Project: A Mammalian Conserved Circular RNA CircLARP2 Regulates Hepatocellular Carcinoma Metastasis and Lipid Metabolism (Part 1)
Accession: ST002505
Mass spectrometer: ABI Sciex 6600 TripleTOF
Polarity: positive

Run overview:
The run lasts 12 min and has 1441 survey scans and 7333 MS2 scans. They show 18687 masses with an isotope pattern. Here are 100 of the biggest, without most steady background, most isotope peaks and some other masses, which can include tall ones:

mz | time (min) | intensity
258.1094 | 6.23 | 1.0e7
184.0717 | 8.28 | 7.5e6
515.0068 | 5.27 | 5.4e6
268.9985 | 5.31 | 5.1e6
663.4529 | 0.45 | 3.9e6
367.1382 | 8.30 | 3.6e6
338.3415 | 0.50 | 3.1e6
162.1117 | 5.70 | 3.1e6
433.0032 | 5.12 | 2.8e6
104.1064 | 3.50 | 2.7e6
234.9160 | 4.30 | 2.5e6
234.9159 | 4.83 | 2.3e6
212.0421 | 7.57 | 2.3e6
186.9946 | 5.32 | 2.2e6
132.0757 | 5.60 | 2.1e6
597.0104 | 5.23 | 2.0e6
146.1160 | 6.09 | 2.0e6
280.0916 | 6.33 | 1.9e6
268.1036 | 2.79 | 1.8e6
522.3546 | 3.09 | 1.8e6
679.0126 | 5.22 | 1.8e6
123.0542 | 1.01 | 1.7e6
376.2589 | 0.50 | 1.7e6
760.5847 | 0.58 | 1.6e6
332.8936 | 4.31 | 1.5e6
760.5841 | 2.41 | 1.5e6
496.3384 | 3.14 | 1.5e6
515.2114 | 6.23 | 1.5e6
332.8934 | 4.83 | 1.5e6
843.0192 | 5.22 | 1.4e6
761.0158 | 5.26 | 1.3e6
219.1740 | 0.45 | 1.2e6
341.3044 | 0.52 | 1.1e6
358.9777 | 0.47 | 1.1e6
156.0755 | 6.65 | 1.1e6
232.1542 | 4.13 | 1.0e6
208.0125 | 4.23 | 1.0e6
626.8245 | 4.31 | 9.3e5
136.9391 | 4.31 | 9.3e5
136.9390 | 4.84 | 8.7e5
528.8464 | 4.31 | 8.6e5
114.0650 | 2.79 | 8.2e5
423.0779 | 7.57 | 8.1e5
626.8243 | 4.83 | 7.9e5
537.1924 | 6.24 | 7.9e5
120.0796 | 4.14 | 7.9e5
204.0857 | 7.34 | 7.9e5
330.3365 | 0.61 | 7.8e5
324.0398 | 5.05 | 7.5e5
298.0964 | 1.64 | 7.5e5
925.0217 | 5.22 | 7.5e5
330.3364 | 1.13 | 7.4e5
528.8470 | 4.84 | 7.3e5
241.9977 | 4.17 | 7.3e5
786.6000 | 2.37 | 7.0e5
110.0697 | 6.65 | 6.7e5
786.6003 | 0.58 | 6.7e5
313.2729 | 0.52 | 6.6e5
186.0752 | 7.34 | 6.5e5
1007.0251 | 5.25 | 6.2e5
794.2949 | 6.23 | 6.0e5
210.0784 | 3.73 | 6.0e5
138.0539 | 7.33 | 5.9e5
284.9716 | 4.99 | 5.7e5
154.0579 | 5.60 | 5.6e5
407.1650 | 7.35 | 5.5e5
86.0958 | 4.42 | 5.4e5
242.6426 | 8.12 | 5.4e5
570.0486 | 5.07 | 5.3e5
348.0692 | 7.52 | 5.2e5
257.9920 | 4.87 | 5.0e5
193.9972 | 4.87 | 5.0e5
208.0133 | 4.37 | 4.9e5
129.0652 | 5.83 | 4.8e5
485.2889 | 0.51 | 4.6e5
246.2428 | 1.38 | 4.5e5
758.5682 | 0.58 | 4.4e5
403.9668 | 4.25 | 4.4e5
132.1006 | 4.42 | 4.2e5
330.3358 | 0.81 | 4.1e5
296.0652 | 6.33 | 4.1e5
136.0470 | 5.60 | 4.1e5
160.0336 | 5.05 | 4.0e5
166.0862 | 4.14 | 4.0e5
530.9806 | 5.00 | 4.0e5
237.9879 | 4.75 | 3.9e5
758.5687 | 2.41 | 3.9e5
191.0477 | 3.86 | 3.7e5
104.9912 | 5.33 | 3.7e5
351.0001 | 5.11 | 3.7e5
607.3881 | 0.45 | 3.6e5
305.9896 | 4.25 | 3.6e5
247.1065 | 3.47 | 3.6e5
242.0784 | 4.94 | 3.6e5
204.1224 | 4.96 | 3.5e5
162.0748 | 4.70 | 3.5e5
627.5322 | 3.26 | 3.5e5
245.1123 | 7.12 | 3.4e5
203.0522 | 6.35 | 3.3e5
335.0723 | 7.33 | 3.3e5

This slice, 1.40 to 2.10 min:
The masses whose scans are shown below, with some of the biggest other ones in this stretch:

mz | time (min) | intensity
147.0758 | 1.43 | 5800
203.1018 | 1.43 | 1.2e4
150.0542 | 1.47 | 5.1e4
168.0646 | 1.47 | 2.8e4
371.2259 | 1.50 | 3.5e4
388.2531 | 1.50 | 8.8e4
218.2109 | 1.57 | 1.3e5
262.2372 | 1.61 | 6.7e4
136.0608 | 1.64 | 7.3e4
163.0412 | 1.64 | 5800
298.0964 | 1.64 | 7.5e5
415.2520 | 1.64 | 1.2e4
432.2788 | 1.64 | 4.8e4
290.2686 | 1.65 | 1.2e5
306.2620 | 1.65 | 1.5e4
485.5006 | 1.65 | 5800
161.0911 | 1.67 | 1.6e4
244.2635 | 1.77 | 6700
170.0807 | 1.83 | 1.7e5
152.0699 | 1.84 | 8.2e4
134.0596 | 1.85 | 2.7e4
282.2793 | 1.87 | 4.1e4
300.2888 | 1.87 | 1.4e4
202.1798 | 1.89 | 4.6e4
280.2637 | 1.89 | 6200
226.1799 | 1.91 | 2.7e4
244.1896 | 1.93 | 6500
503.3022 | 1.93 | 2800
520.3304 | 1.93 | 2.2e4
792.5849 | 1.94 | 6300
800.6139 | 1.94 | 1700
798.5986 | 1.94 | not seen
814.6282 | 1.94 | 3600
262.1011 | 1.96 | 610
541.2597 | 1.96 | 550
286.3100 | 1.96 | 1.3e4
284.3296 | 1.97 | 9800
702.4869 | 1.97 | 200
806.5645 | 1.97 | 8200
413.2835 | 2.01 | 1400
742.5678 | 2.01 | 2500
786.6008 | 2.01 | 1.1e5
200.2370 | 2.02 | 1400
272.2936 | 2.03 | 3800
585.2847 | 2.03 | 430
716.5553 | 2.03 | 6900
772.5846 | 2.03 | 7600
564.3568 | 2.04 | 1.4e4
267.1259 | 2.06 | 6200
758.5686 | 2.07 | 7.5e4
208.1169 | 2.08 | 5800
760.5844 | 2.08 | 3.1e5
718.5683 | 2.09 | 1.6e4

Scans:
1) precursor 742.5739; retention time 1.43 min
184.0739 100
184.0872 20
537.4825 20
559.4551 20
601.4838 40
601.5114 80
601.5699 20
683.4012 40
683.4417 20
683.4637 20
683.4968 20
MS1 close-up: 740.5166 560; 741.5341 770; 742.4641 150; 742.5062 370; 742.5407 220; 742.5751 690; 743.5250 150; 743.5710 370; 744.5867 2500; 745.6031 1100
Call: Likely the lipid PC O-34:3 (C42H80NO7P, [M+H]+). The spectrum may be mixed.
Fragment ions: 601.5699 C37H78O3P+; 683.4968 C39H72O7P+ (C3H9N lost)

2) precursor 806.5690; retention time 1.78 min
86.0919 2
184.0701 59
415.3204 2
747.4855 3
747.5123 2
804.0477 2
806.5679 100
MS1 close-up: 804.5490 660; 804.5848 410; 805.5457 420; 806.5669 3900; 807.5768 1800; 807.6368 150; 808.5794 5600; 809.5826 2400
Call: Best ion formula, uncertain: C46H81NO8P+.

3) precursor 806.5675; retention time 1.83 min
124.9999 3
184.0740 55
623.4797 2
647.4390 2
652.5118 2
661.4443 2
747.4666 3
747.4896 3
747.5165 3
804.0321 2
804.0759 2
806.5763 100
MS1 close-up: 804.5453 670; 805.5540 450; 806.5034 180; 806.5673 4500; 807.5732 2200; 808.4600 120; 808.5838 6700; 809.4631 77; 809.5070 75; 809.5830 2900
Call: Likely the lipid PC 38:6 (C46H80NO8P, [M+H]+).
Fragment ions: 124.9999 C2H6O4P+; 747.4896 C43H72O8P+ (C3H9N lost); 806.5763 precursor

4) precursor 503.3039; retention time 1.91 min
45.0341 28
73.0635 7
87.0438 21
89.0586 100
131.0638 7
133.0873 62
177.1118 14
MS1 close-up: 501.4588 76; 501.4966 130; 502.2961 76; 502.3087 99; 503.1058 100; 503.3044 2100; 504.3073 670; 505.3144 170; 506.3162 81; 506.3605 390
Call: Likely undecaethylene glycol, OCCOCCOCCOCCOCCOCCOCCOCCOCCOCCOCCO (C22H46O12, [M+H]+). Class: Organooxygen compounds.
Fragment ions: 45.0341 C2H5O+; 73.0635 C4H9O+; 87.0438 C4H7O2+; 89.0586 C4H9O2+ (*CCOCCO); 177.1118 C8H17O4+ (*CCOCCOCCOCCO)
Possible structures for C22H46O12 [M+H]+ (probability): undecaethylene glycol, OCCOCCOCCOCCOCCOCCOCCOCCOCCOCCOCCO 0.85; none of these 0.15

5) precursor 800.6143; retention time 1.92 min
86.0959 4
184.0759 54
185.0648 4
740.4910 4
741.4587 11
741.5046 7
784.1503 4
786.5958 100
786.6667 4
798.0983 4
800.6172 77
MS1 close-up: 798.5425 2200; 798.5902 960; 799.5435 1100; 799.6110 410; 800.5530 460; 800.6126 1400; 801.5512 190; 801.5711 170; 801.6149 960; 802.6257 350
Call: C45H87NO8P+; most likely C45H86NO8P as [M+H]+. No structure assigned. Class: Glycerophospholipids.
Fragment ions: 184.0759 C12H10NO+; 786.5958 C44H85NO8P+ (CH2 lost); 800.6172 precursor

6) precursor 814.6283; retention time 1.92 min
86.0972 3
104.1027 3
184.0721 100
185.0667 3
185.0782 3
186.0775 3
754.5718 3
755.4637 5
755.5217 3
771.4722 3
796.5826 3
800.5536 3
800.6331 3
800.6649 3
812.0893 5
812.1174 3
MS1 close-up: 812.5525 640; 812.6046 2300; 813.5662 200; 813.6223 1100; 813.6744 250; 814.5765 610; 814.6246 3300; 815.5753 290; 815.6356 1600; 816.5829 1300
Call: phosphatidylcholine; PC 38:2; C46H88NO8P; [M+H]+.
Fragment ions: 184.0721 C5H15NO4P+

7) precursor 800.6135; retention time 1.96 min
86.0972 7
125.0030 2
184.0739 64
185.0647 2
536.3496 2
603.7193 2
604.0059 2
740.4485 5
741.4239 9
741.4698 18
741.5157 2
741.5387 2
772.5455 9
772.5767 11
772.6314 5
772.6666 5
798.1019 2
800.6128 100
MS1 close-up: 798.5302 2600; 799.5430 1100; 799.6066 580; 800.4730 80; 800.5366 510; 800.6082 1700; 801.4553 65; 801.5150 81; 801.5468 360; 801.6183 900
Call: Best ion formula, uncertain: C45H87NO8P+.
Fragment ions: 86.0972 C5H12N+; 800.6128 precursor

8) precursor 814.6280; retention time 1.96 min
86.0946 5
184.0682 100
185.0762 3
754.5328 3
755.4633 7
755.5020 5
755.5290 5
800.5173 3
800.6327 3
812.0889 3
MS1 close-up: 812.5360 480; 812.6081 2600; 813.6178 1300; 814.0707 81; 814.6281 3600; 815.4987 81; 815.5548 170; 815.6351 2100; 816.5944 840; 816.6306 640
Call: Best ion formula, uncertain: C46H89NO8P+. A better scan would help confirm this.

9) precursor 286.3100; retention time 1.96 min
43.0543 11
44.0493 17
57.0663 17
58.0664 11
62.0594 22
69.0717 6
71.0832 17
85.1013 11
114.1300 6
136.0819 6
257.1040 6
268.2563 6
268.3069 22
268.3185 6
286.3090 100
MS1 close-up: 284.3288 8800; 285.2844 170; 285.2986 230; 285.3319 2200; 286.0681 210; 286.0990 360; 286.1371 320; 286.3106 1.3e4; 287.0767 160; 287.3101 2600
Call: C18H40NO+; most likely C18H39NO as [M+H]+. No structure assigned.

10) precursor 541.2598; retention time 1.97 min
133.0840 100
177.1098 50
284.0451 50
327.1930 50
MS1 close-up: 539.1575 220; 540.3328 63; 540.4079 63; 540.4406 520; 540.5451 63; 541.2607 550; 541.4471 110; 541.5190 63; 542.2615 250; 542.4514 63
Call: Elutes with scan 4, and the two masses fit one molecule, C22H46O12, as [M+H]+ there and [M+K]+ here. So this ion is probably C22H46KO12+.

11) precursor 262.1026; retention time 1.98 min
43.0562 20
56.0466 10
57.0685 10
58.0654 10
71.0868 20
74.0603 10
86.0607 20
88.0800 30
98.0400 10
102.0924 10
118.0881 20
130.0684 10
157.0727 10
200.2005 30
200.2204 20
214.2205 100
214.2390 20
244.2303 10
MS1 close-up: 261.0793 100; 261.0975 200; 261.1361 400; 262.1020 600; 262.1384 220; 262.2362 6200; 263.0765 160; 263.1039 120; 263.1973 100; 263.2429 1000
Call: By mass alone: 102.0924 C5H12NO+, 86.0607 C4H8NO+, 74.0603 C3H8NO+, 71.0868 C5H11+, 58.0654 C3H8N+, 57.0685 C4H9+. The spectrum may be mixed.

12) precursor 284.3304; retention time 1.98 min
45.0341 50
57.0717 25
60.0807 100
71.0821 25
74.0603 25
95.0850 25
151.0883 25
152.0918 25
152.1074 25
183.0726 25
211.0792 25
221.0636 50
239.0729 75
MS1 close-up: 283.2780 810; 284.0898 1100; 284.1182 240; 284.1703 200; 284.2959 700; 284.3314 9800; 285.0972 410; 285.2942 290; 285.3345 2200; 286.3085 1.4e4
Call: By mass alone: 74.0603 C3H8NO+, 60.0807 C3H10N+, 45.0341 C2H5O+.

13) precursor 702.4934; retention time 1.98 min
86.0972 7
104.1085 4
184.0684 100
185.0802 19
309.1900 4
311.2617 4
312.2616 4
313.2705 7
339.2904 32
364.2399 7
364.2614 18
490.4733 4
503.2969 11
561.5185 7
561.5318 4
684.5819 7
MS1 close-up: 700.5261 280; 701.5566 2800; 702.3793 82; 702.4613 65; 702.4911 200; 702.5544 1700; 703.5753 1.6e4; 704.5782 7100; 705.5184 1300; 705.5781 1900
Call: Best ion formula, uncertain: C34H72NO13+. This spectrum alone may not be enough to confirm it. The spectrum may be mixed.

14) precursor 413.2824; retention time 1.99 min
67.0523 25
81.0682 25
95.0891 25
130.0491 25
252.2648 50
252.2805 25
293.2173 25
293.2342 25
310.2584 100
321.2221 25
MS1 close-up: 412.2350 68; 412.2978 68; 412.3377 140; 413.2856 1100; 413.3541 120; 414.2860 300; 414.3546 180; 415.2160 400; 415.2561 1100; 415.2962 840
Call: Best ion formula, uncertain: C20H44O6P+. The selected precursor is its M+2 isotope peak.

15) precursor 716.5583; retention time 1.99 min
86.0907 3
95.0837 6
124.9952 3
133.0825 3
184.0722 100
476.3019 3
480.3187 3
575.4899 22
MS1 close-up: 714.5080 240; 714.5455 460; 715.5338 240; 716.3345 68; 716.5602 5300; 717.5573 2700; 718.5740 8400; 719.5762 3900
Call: [M+H]+ of PC O-32:2, C40H78NO7P (rule-based lipid annotation).
Fragment ions: 184.0722 C5H15NO4P+

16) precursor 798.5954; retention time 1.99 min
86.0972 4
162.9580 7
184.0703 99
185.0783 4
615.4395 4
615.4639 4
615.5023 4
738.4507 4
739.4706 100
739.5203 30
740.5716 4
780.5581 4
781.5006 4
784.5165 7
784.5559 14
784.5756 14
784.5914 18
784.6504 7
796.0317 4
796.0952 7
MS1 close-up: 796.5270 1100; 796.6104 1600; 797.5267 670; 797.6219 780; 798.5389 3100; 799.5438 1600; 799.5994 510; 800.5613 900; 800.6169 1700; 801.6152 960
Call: Best ion formula, uncertain: C45H85NO8P+.

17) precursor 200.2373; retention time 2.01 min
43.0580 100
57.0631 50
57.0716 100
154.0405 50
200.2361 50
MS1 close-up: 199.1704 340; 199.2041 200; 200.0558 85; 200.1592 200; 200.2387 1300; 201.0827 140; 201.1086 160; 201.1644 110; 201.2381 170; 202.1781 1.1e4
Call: Best ion formula, uncertain: C13H30N+. Much of the strong signal is not assigned to this ion.

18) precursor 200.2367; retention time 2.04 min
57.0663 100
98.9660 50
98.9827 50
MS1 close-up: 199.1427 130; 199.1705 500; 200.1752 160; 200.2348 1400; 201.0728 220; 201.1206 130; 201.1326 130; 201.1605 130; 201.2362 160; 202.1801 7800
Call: Best ion formula, uncertain: C13H30N+. Much of the strong signal is not assigned to this ion.

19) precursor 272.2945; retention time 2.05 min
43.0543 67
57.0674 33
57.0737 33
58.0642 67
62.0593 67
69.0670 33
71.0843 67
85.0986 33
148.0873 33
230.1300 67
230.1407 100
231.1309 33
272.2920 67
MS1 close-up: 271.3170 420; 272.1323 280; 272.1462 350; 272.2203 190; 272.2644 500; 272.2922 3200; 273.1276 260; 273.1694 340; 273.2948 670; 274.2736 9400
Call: Best ion formula, uncertain: C17H38NO+. A better scan would help confirm this.

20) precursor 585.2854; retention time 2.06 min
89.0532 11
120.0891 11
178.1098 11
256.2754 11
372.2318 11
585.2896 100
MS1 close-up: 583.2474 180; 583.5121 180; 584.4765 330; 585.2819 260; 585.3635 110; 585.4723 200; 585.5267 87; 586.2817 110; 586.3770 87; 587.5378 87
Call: Best ion formula, uncertain: C24H50KO13+. Another ion of the same compound would help confirm this. The spectrum may be mixed.

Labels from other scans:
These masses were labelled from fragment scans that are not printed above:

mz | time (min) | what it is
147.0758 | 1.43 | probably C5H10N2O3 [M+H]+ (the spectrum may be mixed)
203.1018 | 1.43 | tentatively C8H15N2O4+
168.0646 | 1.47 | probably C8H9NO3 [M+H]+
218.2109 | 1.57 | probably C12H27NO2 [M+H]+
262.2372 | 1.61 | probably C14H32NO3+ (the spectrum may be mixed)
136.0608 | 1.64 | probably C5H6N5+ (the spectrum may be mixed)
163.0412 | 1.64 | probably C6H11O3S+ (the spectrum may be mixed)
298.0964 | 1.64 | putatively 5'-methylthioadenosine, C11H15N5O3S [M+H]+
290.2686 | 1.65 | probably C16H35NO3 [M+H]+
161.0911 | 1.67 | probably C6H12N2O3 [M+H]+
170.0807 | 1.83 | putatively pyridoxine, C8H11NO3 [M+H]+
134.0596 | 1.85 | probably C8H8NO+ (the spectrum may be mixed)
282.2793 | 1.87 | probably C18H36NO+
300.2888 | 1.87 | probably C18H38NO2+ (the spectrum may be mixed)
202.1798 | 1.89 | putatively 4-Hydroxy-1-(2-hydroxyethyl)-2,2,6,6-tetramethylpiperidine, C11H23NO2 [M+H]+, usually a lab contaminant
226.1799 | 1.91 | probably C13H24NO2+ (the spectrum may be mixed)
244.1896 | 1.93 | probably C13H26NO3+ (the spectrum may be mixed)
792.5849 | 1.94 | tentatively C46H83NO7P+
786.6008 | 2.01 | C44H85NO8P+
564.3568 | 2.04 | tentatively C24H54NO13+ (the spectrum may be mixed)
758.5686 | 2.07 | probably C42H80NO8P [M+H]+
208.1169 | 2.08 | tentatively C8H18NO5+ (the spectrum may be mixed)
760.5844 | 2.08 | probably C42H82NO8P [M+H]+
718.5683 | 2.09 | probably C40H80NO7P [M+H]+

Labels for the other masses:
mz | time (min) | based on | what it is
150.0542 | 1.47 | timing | probably [M+H-H2O]+ of the molecule that gives 168.0646 (C8H9NO3)
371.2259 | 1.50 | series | probably a PEG-type polymer or detergent, in a series 44.026 Da apart in neutral mass
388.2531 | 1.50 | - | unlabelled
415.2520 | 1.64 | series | probably a PEG-type polymer or detergent, in a series 44.026 Da apart in neutral mass
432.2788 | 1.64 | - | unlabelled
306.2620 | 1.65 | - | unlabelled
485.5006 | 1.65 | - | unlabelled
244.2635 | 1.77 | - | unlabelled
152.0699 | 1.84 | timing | probably [M+H-H2O]+ of the molecule that gives 170.0807 (putatively pyridoxine)
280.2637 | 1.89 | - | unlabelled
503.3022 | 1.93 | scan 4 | likely undecaethylene glycol, C22H46O12 [M+H]+, usually a lab contaminant
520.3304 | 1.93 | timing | probably [M+NH4]+ of the molecule that gives 503.3022 (likely undecaethylene glycol), usually a lab contaminant
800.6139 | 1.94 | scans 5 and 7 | probably C45H86NO8P [M+H]+
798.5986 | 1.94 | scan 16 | tentatively C45H85NO8P+ (not in the survey scan, so doubtful)
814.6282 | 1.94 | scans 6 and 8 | PC 38:2, C46H88NO8P [M+H]+
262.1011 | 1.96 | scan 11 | unlabelled
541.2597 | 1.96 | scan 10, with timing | probably [M+K]+ of the molecule that gives 503.3022 (likely undecaethylene glycol), usually a lab contaminant
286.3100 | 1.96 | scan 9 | probably C18H39NO [M+H]+
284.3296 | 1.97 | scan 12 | unlabelled
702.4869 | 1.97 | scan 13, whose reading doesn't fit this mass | unlabelled
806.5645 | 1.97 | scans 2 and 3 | likely PC 38:6, C46H80NO8P [M+H]+
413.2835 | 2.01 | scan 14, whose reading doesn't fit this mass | unlabelled
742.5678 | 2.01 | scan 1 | likely PC O-34:3, C42H80NO7P [M+H]+ (the spectrum may be mixed)
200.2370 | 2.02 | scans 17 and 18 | tentatively C13H30N+ (the spectrum may be mixed)
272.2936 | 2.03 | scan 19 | tentatively C17H38NO+
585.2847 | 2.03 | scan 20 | tentatively C24H50KO13+ (the spectrum may be mixed)
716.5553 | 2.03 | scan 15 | PC O-32:2, C40H78NO7P [M+H]+
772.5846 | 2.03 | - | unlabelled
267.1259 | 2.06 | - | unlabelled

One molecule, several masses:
- At 1.47 min, 2 masses probably come from one molecule, C8H9NO3: 168.0646 [M+H]+ and 150.0542 [M+H-H2O]+.
- At 1.83 min, 2 masses probably come from one molecule, putatively pyridoxine (C8H11NO3): 170.0807 [M+H]+ and 152.0699 [M+H-H2O]+.
- At 1.93 min, 3 masses probably come from one molecule, likely undecaethylene glycol (C22H46O12), usually a lab contaminant: 503.3022 [M+H]+, 520.3304 [M+NH4]+ and 541.2597 [M+K]+.